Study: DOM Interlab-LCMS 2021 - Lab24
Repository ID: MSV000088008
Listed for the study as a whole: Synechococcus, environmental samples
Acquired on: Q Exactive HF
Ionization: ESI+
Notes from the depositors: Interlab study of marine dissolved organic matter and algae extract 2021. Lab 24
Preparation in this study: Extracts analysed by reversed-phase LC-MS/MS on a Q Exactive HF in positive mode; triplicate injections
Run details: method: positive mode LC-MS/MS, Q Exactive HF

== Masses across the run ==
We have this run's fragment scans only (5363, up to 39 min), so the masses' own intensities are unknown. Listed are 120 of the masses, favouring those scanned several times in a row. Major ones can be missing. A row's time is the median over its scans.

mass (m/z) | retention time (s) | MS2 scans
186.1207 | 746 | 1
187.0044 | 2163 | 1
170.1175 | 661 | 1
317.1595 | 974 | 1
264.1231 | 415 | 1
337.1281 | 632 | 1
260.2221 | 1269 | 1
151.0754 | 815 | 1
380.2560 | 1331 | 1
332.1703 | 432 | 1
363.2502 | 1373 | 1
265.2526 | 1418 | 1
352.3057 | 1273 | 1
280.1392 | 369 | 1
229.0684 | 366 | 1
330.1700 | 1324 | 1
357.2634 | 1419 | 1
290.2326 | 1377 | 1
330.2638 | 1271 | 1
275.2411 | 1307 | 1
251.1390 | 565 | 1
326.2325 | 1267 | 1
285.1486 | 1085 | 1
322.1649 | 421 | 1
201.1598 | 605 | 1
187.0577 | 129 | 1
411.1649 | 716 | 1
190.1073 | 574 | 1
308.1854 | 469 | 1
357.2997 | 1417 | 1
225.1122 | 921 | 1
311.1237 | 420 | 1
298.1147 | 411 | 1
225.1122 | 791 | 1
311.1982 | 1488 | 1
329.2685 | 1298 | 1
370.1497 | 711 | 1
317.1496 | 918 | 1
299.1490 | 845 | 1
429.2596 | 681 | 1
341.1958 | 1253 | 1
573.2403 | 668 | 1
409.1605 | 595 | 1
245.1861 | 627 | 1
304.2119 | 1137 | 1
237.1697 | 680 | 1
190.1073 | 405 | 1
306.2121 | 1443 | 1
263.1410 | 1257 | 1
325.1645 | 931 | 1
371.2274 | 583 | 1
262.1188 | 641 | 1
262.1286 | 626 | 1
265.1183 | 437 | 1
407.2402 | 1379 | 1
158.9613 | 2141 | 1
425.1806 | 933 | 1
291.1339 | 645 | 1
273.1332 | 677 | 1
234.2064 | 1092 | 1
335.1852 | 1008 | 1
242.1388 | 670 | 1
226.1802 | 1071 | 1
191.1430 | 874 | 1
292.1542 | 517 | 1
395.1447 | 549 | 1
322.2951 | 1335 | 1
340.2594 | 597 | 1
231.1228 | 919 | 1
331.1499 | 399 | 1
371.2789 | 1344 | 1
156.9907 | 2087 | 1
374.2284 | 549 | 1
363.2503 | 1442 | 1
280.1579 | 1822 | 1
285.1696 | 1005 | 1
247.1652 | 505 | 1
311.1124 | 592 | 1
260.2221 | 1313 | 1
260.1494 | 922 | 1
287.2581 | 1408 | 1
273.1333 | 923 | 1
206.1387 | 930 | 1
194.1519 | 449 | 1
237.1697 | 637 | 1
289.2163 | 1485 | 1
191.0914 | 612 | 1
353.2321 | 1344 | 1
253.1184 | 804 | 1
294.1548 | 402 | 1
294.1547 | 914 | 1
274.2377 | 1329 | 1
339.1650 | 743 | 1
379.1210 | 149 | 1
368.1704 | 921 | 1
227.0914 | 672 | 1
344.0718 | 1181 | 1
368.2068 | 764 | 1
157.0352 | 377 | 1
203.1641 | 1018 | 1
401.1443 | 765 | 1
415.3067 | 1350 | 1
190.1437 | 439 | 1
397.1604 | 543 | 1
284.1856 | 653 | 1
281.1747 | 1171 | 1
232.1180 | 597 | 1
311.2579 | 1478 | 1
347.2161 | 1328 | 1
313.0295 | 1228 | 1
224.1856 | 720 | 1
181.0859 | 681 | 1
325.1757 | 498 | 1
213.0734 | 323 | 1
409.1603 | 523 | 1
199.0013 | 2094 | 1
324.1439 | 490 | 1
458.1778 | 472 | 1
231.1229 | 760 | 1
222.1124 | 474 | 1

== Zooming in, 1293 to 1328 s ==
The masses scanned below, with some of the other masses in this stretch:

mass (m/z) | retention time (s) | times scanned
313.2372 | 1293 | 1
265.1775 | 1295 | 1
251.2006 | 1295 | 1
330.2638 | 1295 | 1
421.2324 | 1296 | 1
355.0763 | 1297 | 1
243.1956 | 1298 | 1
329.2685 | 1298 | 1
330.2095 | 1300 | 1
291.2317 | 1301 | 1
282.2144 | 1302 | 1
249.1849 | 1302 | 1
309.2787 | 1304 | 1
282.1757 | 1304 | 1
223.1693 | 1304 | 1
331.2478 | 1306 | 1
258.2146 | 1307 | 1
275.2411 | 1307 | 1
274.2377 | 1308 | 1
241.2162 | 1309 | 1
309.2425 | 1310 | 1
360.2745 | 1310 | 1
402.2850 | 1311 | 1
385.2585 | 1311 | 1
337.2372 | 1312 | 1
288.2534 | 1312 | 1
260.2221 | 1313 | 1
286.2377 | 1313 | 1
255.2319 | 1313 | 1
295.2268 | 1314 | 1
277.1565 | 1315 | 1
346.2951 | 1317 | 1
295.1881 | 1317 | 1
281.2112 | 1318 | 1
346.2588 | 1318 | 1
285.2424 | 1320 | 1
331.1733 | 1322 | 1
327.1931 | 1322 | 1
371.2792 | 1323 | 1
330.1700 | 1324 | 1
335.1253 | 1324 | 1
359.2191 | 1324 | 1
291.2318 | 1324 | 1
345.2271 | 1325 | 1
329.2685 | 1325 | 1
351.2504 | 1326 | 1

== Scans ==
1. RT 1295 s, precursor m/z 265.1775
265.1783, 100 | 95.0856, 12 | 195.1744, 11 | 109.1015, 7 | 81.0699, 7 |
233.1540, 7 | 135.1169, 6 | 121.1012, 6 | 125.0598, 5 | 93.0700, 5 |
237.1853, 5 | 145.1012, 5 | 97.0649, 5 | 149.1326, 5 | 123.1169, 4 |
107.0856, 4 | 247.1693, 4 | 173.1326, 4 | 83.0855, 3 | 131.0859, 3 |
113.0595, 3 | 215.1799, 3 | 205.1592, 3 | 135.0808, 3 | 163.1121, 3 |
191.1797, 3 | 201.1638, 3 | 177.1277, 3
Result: C14H26NaO3+; most likely C14H26O3 as [M+Na]+. No structure assigned. This ion alone may not settle the call.
Peak formulas, by exact mass:
- 81.0699: C6H9+
- 83.0855: C6H11+
- 93.0700: C7H9+
- 95.0856: C7H11+
- 97.0649: C6H9O+
- 107.0856: C8H11+
- 109.1015: C8H13+
- 113.0595: C6H9O2+
- 121.1012: C9H13+
- 123.1169: C9H15+
- 125.0598: C7H9O2+
- 131.0859: C10H11+
- 135.0808: C9H11O+
- 135.1169: C10H15+
- 145.1012: C11H13+
- 149.1326: C11H17+
- 163.1121: C11H15O+
- 173.1326: C13H17+
- 177.1277: C12H17O+
- 191.1797: C14H23+
- 195.1744: C13H23O+
- 205.1592: C14H21O+
- 265.1783: C14H26NaO3+ precursor

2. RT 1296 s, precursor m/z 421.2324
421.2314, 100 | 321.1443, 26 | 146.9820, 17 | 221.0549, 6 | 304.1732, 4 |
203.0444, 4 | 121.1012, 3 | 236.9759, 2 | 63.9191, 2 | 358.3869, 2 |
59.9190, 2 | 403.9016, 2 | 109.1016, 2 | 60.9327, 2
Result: Tentatively Tri(butoxyethyl)phosphate, CCCCOCCOP(=O)(OCCOCCCC)OCCOCCCC (C18H39O7P, [M+Na]+).
Ranked candidates for C18H39O7P [M+Na]+:
- Tri(butoxyethyl)phosphate, CCCCOCCOP(=O)(OCCOCCCC)OCCOCCCC: 58%
- none of these: 42%
Peak formulas, by exact mass:
- 109.1016: C8H13+
- 121.1012: C9H13+
- 146.9820: C2H5NaO4P+
- 203.0444: C6H13NaO4P+
- 221.0549: C6H15NaO5P+
- 321.1443: C12H27NaO6P+
- 421.2314: C18H39NaO7P+ precursor

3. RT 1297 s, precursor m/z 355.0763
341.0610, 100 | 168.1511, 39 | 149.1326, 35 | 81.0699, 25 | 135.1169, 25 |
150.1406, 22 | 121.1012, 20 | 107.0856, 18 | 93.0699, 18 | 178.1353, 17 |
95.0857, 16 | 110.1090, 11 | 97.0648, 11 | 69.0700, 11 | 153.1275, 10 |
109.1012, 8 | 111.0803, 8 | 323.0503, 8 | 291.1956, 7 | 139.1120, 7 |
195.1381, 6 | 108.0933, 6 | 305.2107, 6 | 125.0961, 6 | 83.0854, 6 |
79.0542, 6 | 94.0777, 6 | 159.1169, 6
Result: Ranked ion formulas (unconfirmed): C17H20ClO4S+, score 0.13. By mass alone: 153.1275 C10H17O+, 149.1326 C11H17+, 139.1120 C9H15O+, 135.1169 C10H15+, 125.0961 C8H13O+, 121.1012 C9H13+, 111.0803 C7H11O+, 109.1012 C8H13+, 107.0856 C8H11+, 97.0648 C6H9O+, 95.0857 C7H11+, 93.0699 C7H9+, 83.0854 C6H11+, 81.0699 C6H9+, 79.0542 C6H7+, 69.0700 C5H9+.

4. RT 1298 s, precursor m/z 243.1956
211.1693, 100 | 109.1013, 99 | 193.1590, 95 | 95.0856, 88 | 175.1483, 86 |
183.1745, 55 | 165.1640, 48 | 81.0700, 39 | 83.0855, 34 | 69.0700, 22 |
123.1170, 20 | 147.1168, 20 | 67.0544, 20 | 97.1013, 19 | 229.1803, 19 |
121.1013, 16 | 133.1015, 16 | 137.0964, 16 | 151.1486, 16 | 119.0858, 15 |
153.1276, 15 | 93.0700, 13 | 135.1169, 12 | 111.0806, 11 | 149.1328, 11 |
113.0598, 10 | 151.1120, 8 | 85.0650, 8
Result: C14H27O3+; most likely C14H26O3 as [M+H]+. No structure assigned.
Peak formulas, by exact mass:
- 67.0544: C5H7+
- 69.0700: C5H9+
- 81.0700: C6H9+
- 83.0855: C6H11+
- 85.0650: C5H9O+
- 93.0700: C7H9+
- 95.0856: C7H11+
- 97.1013: C7H13+
- 109.1013: C8H13+
- 111.0806: C7H11O+
- 113.0598: C6H9O2+
- 119.0858: C9H11+
- 121.1013: C9H13+
- 123.1170: C9H15+
- 133.1015: C10H13+
- 147.1168: C11H15+
- 149.1328: C11H17+
- 151.1486: C11H19+
- 153.1276: C10H17O+
- 165.1640: C12H21+
- 175.1483: C13H19+
- 183.1745: C12H23O+
- 193.1590: C13H21O+
- 211.1693: C13H23O2+
- 229.1803: C13H25O3+

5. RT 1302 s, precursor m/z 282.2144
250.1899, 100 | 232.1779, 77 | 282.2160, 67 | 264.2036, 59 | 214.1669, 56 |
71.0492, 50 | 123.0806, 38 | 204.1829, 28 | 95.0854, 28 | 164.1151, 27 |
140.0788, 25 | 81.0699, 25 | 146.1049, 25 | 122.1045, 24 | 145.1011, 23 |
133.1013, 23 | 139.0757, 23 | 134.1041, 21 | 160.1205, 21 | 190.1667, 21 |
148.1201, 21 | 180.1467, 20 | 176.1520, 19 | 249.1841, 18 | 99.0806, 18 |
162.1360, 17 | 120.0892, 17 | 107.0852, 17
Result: Losses from the precursor: H2O to 264.2036. By mass alone: 99.0806 C6H11O+, 81.0699 C6H9+, 71.0492 C4H7O+.

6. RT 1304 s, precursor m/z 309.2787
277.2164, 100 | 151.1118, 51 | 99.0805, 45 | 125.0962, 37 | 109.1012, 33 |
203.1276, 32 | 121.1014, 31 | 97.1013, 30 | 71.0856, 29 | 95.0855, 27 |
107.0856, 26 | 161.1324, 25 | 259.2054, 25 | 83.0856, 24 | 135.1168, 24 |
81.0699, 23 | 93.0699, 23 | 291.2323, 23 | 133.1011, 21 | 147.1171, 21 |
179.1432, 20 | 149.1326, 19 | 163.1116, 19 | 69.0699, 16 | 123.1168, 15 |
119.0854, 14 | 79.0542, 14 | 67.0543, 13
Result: Composition C20H37O2+; not identified further.
Peak formulas, by exact mass:
- 67.0543: C5H7+
- 69.0699: C5H9+
- 71.0856: C5H11+
- 79.0542: C6H7+
- 81.0699: C6H9+
- 83.0856: C6H11+
- 93.0699: C7H9+
- 95.0855: C7H11+
- 97.1013: C7H13+
- 99.0805: C6H11O+
- 107.0856: C8H11+
- 109.1012: C8H13+
- 119.0854: C9H11+
- 121.1014: C9H13+
- 123.1168: C9H15+
- 125.0962: C8H13O+
- 133.1011: C10H13+
- 135.1168: C10H15+
- 147.1171: C11H15+
- 149.1326: C11H17+
- 151.1118: C10H15O+
- 161.1324: C12H17+
- 163.1116: C11H15O+
- 179.1432: C12H19O+

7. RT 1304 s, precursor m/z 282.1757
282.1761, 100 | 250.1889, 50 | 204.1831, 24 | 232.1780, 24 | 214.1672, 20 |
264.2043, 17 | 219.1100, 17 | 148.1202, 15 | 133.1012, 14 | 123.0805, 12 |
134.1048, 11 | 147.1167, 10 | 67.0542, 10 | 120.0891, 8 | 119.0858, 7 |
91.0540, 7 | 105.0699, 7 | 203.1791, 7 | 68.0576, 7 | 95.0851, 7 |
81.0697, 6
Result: Best ion formula, uncertain: C14H26NaO4+. What was isolated is the M+1 isotope of that ion.

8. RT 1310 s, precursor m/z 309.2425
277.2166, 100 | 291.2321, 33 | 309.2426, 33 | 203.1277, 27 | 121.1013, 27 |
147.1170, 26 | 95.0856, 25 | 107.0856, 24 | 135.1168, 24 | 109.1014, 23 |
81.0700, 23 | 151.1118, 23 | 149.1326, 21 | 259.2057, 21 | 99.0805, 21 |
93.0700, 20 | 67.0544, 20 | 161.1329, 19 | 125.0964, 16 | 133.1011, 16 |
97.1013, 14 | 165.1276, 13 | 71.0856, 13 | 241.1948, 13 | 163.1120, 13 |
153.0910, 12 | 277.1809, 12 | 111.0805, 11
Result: Probably FA 18:3;O methyl ester, C19H32O3, as [M+H]+.
Peak formulas, by exact mass:
- 67.0544: C5H7+
- 71.0856: C5H11+
- 81.0700: C6H9+
- 93.0700: C7H9+
- 95.0856: C7H11+
- 97.1013: C7H13+
- 99.0805: C6H11O+
- 107.0856: C8H11+
- 109.1014: C8H13+
- 111.0805: C7H11O+
- 121.1013: C9H13+
- 125.0964: C8H13O+
- 133.1011: C10H13+
- 135.1168: C10H15+
- 147.1170: C11H15+
- 149.1326: C11H17+
- 151.1118: C10H15O+
- 153.0910: C9H13O2+
- 161.1329: C12H17+
- 163.1120: C11H15O+
- 165.1276: C11H17O+
- 241.1948: C18H25+
- 259.2057: C18H27O+
- 277.2166: C18H29O2+
- 291.2321: C19H31O2+
- 309.2426: C19H33O3+ precursor

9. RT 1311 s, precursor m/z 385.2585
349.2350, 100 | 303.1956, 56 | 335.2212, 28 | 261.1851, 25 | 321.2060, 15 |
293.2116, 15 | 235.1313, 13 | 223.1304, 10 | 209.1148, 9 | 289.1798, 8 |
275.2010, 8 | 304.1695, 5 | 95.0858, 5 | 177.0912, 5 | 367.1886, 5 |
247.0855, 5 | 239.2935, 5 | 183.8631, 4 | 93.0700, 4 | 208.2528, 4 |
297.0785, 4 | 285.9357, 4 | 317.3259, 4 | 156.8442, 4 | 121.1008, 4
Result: Best ion formula, uncertain: C21H37O6+.

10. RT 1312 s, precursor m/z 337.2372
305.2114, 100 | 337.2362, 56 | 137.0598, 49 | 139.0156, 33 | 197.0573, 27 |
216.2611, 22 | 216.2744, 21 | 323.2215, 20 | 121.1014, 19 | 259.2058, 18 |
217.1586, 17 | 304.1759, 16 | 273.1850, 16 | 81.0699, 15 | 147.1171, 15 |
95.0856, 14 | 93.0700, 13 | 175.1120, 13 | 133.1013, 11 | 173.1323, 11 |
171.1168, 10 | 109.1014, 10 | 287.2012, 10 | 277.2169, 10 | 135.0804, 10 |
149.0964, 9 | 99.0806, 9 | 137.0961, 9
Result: Best ion formula, uncertain: C20H33O4+.
Peak formulas, by exact mass:
- 81.0699: C6H9+
- 93.0700: C7H9+
- 95.0856: C7H11+
- 99.0806: C6H11O+
- 109.1014: C8H13+
- 121.1014: C9H13+
- 133.1013: C10H13+
- 135.0804: C9H11O+
- 137.0598: C8H9O2+
- 137.0961: C9H13O+
- 147.1171: C11H15+
- 149.0964: C10H13O+
- 171.1168: C13H15+
- 173.1323: C13H17+
- 175.1120: C12H15O+
- 217.1586: C15H21O+
- 259.2058: C18H27O+
- 273.1850: C18H25O2+
- 277.2169: C18H29O2+
- 287.2012: C19H27O2+
- 305.2114: C19H29O3+
- 323.2215: C19H31O4+
- 337.2362: C20H33O4+ precursor

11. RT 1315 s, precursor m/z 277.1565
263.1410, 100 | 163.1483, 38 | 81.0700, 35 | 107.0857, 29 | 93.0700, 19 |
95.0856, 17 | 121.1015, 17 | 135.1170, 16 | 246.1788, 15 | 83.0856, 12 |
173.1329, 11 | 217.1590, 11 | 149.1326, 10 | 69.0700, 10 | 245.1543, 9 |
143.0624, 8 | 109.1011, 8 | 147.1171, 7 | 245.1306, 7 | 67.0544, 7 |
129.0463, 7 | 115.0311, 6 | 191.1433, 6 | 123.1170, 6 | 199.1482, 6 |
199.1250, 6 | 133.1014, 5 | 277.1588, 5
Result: Ranked ion formulas (unconfirmed): C13H26O4P+, score 0.11. By mass alone: 173.1329 C13H17+, 163.1483 C12H19+, 149.1326 C11H17+, 147.1171 C11H15+, 135.1170 C10H15+, 133.1014 C10H13+, 123.1170 C9H15+, 121.1015 C9H13+, 109.1011 C8H13+, 107.0857 C8H11+, 95.0856 C7H11+, 93.0700 C7H9+, 83.0856 C6H11+, 81.0700 C6H9+, 69.0700 C5H9+, 67.0544 C5H7+.

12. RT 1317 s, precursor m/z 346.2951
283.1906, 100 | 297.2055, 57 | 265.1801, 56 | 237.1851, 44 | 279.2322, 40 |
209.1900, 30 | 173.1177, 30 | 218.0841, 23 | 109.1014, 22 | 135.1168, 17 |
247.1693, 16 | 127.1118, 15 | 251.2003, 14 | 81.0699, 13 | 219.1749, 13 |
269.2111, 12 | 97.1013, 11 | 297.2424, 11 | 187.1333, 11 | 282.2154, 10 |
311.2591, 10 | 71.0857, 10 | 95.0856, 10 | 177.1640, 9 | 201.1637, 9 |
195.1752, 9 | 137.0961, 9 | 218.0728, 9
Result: Composition C19H40NO4+; not identified further. This ion alone may not settle the call. Much of the strong signal is not assigned to this ion.

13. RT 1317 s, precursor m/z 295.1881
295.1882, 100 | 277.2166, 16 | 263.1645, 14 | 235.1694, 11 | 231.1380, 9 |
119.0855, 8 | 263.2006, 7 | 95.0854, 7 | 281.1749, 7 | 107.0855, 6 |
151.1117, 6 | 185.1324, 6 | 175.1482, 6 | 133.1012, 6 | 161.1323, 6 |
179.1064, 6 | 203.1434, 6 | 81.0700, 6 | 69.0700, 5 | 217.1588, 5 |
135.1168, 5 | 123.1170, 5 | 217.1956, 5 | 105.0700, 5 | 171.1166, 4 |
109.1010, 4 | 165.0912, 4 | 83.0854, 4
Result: C15H28NaO4+; most likely C15H28O4 as [M+Na]+. No structure assigned. This ion alone may not settle the call.
Peak formulas, by exact mass:
- 69.0700: C5H9+
- 81.0700: C6H9+
- 83.0854: C6H11+
- 95.0854: C7H11+
- 105.0700: C8H9+
- 107.0855: C8H11+
- 109.1010: C8H13+
- 119.0855: C9H11+
- 123.1170: C9H15+
- 133.1012: C10H13+
- 135.1168: C10H15+
- 151.1117: C10H15O+
- 161.1323: C12H17+
- 171.1166: C13H15+
- 175.1482: C13H19+
- 185.1324: C14H17+
- 203.1434: C14H19O+
- 217.1588: C15H21O+
- 235.1694: C15H23O2+
- 295.1882: C15H28NaO4+ precursor

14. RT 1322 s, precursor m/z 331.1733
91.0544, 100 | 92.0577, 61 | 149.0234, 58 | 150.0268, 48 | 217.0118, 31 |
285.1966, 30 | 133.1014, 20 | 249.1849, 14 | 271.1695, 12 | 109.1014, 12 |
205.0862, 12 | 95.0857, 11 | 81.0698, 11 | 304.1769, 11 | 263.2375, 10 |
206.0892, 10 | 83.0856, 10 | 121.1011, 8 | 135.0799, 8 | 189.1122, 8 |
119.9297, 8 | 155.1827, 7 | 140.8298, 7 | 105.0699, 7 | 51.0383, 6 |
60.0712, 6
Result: Likely Benzyl butyl phthalate, CCCCOC(=O)c1ccccc1C(=O)OCc1ccccc1 or a close isomer (C19H20O4, [M+NH4]+). What was isolated is the M+1 isotope of that ion.

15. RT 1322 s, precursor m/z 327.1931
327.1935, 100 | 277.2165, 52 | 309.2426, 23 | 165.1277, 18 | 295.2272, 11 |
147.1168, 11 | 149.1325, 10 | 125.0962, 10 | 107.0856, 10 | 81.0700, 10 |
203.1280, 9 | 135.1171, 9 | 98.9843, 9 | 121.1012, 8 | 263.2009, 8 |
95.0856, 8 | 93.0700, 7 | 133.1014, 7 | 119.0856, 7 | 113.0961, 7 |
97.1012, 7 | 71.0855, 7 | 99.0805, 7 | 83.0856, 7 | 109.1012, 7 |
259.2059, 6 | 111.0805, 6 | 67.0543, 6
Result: Composition C19H28NaO3+; not identified further. This ion alone may not settle the call.
Peak formulas, by exact mass:
- 67.0543: C5H7+
- 71.0855: C5H11+
- 81.0700: C6H9+
- 83.0856: C6H11+
- 93.0700: C7H9+
- 95.0856: C7H11+
- 97.1012: C7H13+
- 99.0805: C6H11O+
- 107.0856: C8H11+
- 109.1012: C8H13+
- 111.0805: C7H11O+
- 113.0961: C7H13O+
- 119.0856: C9H11+
- 121.1012: C9H13+
- 125.0962: C8H13O+
- 133.1014: C10H13+
- 135.1171: C10H15+
- 147.1168: C11H15+
- 149.1325: C11H17+
- 165.1277: C11H17O+
- 259.2059: C18H27O+
- 263.2009: C17H27O2+
- 327.1935: C19H28NaO3+ precursor

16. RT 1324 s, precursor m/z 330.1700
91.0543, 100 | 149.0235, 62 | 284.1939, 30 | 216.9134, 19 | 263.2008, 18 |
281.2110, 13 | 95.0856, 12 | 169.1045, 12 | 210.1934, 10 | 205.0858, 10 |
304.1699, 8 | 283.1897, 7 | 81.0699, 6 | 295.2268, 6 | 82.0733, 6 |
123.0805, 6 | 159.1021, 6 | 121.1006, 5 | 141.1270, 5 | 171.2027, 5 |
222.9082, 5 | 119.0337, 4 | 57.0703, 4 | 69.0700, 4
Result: Likely Benzyl butyl phthalate, CCCCOC(=O)c1ccccc1C(=O)OCc1ccccc1 or a close isomer (C19H20O4, [M+NH4]+). Class: Benzene and substituted derivatives.
Ranked candidates for C19H20O4 [M+NH4]+:
- Benzyl butyl phthalate, CCCCOC(=O)c1ccccc1C(=O)OCc1ccccc1: 42%
- none of these: 58%
Peak formulas, by exact mass:
- 81.0699: C6H9+
- 91.0543: C7H7+
- 95.0856: C7H11+
- 119.0337: C4H7O4+
- 121.1006: C9H13+
- 123.0805: C8H11O+
- 141.1270: C9H17O+
- 149.0235: C8H5O3+
- 159.1021: C8H15O3+
- 205.0858: C12H13O3+

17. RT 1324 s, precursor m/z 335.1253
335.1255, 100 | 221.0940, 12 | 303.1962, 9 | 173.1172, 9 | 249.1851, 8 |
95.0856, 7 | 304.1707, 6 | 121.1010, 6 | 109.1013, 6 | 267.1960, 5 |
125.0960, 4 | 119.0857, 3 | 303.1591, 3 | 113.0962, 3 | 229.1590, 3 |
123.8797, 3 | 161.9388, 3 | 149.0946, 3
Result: Elutes with scan 16, and together they fit one molecule, C19H20O4, as [M+NH4]+ there and [M+Na]+ here. So this ion is probably C19H20NaO4+.

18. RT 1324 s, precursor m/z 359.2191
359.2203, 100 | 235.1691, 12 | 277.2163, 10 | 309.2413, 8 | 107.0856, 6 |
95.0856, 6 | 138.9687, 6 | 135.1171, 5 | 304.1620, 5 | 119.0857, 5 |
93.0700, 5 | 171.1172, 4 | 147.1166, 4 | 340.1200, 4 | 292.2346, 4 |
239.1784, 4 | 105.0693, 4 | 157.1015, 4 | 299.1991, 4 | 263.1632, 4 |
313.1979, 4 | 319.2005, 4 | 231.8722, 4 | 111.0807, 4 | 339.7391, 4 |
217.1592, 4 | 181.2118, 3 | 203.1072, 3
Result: C20H32NaO4+; most likely C20H32O4 as [M+Na]+. No structure assigned.
Peak formulas, by exact mass:
- 93.0700: C7H9+
- 95.0856: C7H11+
- 105.0693: C8H9+
- 107.0856: C8H11+
- 111.0807: C7H11O+
- 119.0857: C9H11+
- 135.1171: C10H15+
- 147.1166: C11H15+
- 157.1015: C12H13+
- 171.1172: C13H15+
- 203.1072: C13H15O2+
- 217.1592: C15H21O+
- 235.1691: C15H23O2+
- 277.2163: C18H29O2+
- 299.1991: C18H28NaO2+
- 359.2203: C20H32NaO4+ precursor

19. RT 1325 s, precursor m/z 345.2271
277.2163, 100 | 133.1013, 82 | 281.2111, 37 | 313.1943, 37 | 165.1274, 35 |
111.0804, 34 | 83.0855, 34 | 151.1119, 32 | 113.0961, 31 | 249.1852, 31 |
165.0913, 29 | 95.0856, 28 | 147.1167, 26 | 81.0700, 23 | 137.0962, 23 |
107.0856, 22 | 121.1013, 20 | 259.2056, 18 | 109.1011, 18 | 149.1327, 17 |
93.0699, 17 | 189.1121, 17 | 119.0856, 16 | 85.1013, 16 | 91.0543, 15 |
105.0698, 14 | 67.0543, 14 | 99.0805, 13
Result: C18H33O6+; most likely C18H32O6 as [M+H]+. No structure assigned.
Peak formulas, by exact mass:
- 67.0543: C5H7+
- 81.0700: C6H9+
- 83.0855: C6H11+
- 85.1013: C6H13+
- 91.0543: C7H7+
- 93.0699: C7H9+
- 95.0856: C7H11+
- 99.0805: C6H11O+
- 105.0698: C8H9+
- 107.0856: C8H11+
- 109.1011: C8H13+
- 111.0804: C7H11O+
- 113.0961: C7H13O+
- 119.0856: C9H11+
- 121.1013: C9H13+
- 133.1013: C10H13+
- 137.0962: C9H13O+
- 147.1167: C11H15+
- 149.1327: C11H17+
- 151.1119: C10H15O+
- 165.0913: C10H13O2+
- 165.1274: C11H17O+
- 189.1121: C9H17O4+
- 249.1852: C16H25O2+
- 281.2111: C17H29O3+

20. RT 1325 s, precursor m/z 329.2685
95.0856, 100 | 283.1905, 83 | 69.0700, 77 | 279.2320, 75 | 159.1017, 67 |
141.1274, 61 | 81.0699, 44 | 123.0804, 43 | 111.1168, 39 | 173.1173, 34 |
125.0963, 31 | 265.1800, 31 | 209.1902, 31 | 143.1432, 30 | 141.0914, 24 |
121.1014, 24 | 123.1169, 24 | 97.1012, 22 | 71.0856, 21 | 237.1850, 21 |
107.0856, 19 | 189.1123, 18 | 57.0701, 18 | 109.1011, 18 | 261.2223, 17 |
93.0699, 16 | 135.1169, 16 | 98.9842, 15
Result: C19H37O4+; most likely C19H36O4 as [M+H]+. No structure assigned.
Peak formulas, by exact mass:
- 57.0701: C4H9+
- 69.0700: C5H9+
- 71.0856: C5H11+
- 81.0699: C6H9+
- 93.0699: C7H9+
- 95.0856: C7H11+
- 97.1012: C7H13+
- 107.0856: C8H11+
- 109.1011: C8H13+
- 111.1168: C8H15+
- 121.1014: C9H13+
- 123.0804: C8H11O+
- 123.1169: C9H15+
- 125.0963: C8H13O+
- 135.1169: C10H15+
- 141.0914: C8H13O2+
- 141.1274: C9H17O+
- 143.1432: C9H19O+
- 159.1017: C8H15O3+
- 173.1173: C9H17O3+
- 189.1123: C9H17O4+
- 209.1902: C14H25O+
- 261.2223: C18H29O+
- 279.2320: C18H31O2+

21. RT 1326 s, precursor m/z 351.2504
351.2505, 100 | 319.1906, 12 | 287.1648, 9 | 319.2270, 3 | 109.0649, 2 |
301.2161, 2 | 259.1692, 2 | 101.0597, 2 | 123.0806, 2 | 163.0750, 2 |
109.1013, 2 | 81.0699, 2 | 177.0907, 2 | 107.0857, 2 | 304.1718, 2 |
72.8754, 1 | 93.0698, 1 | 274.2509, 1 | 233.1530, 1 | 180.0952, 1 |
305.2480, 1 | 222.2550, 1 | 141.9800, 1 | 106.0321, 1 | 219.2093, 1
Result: Appears at about the same time as scan 20, and together they fit one molecule, C19H36O4, as [M+H]+ there and [M+Na]+ here. The ion is then C19H36NaO4+.

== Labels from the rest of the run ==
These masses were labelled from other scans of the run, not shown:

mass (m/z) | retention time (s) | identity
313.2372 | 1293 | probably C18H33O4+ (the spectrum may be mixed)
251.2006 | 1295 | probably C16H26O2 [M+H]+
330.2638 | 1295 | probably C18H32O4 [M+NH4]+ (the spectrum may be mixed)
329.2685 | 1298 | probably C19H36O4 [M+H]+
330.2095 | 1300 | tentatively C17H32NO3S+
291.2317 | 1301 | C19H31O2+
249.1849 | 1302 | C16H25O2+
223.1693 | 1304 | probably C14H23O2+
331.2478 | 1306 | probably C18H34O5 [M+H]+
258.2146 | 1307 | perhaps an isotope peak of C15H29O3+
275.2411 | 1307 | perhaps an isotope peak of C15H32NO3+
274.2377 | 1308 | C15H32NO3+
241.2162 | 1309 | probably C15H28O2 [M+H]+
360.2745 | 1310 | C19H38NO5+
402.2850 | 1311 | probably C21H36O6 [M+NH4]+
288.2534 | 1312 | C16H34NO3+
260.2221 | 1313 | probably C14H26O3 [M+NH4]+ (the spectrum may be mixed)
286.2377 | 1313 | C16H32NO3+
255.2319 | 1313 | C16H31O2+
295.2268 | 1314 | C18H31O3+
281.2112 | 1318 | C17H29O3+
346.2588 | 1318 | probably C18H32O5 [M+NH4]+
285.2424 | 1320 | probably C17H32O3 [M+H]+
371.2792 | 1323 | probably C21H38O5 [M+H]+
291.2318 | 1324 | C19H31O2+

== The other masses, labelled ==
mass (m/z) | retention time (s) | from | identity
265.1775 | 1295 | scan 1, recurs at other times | probably C14H26O3 [M+Na]+ (perhaps background, or a peak's tail)
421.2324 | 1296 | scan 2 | tentatively Tri(butoxyethyl)phosphate, C18H39O7P [M+Na]+, usually a lab contaminant
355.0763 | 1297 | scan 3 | unassigned
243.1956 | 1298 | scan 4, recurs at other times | probably C14H26O3 [M+H]+ (perhaps background, or a peak's tail)
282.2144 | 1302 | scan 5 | unassigned
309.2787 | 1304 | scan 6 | C20H37O2+
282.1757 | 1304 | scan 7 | perhaps an isotope peak of C14H26NaO4+
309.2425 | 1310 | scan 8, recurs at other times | likely FA 18:3;O methyl ester, C19H32O3 [M+H]+ (perhaps background, or a peak's tail)
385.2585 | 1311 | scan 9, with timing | probably [M+H]+ of the molecule that gives 402.2850 (C21H36O6)
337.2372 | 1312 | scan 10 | tentatively C20H33O4+
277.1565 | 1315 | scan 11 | unassigned
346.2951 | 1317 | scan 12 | probably C19H40NO4+ (the spectrum may be mixed)
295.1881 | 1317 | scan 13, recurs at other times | probably C15H28O4 [M+Na]+ (perhaps background, or a peak's tail)
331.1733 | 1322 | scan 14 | perhaps an isotope peak of C19H24NO4+
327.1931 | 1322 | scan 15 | probably C19H28NaO3+
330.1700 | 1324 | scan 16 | likely Benzyl butyl phthalate or an isomer, C19H20O4 [M+NH4]+, usually a lab contaminant
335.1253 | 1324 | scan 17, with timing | probably [M+Na]+ of the molecule that gives 330.1700 (likely Benzyl butyl phthalate or an isomer), usually a lab contaminant
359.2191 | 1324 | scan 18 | probably C20H32O4 [M+Na]+
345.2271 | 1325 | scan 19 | probably C18H32O6 [M+H]+
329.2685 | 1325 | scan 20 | probably C19H36O4 [M+H]+
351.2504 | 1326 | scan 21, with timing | probably [M+Na]+ of the molecule that gives 329.2685 (C19H36O4)

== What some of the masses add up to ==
- At 1311 s, 2 masses probably come from one molecule, C21H36O6: 402.2850 [M+NH4]+ and 385.2585 [M+H]+.
- At 1324 s, 2 masses probably come from one molecule, likely Benzyl butyl phthalate or an isomer (C19H20O4), usually a lab contaminant: 330.1700 [M+NH4]+ and 335.1253 [M+Na]+.
- At 1325 s, 2 masses probably come from one molecule, C19H36O4: 329.2685 [M+H]+ and 351.2504 [M+Na]+.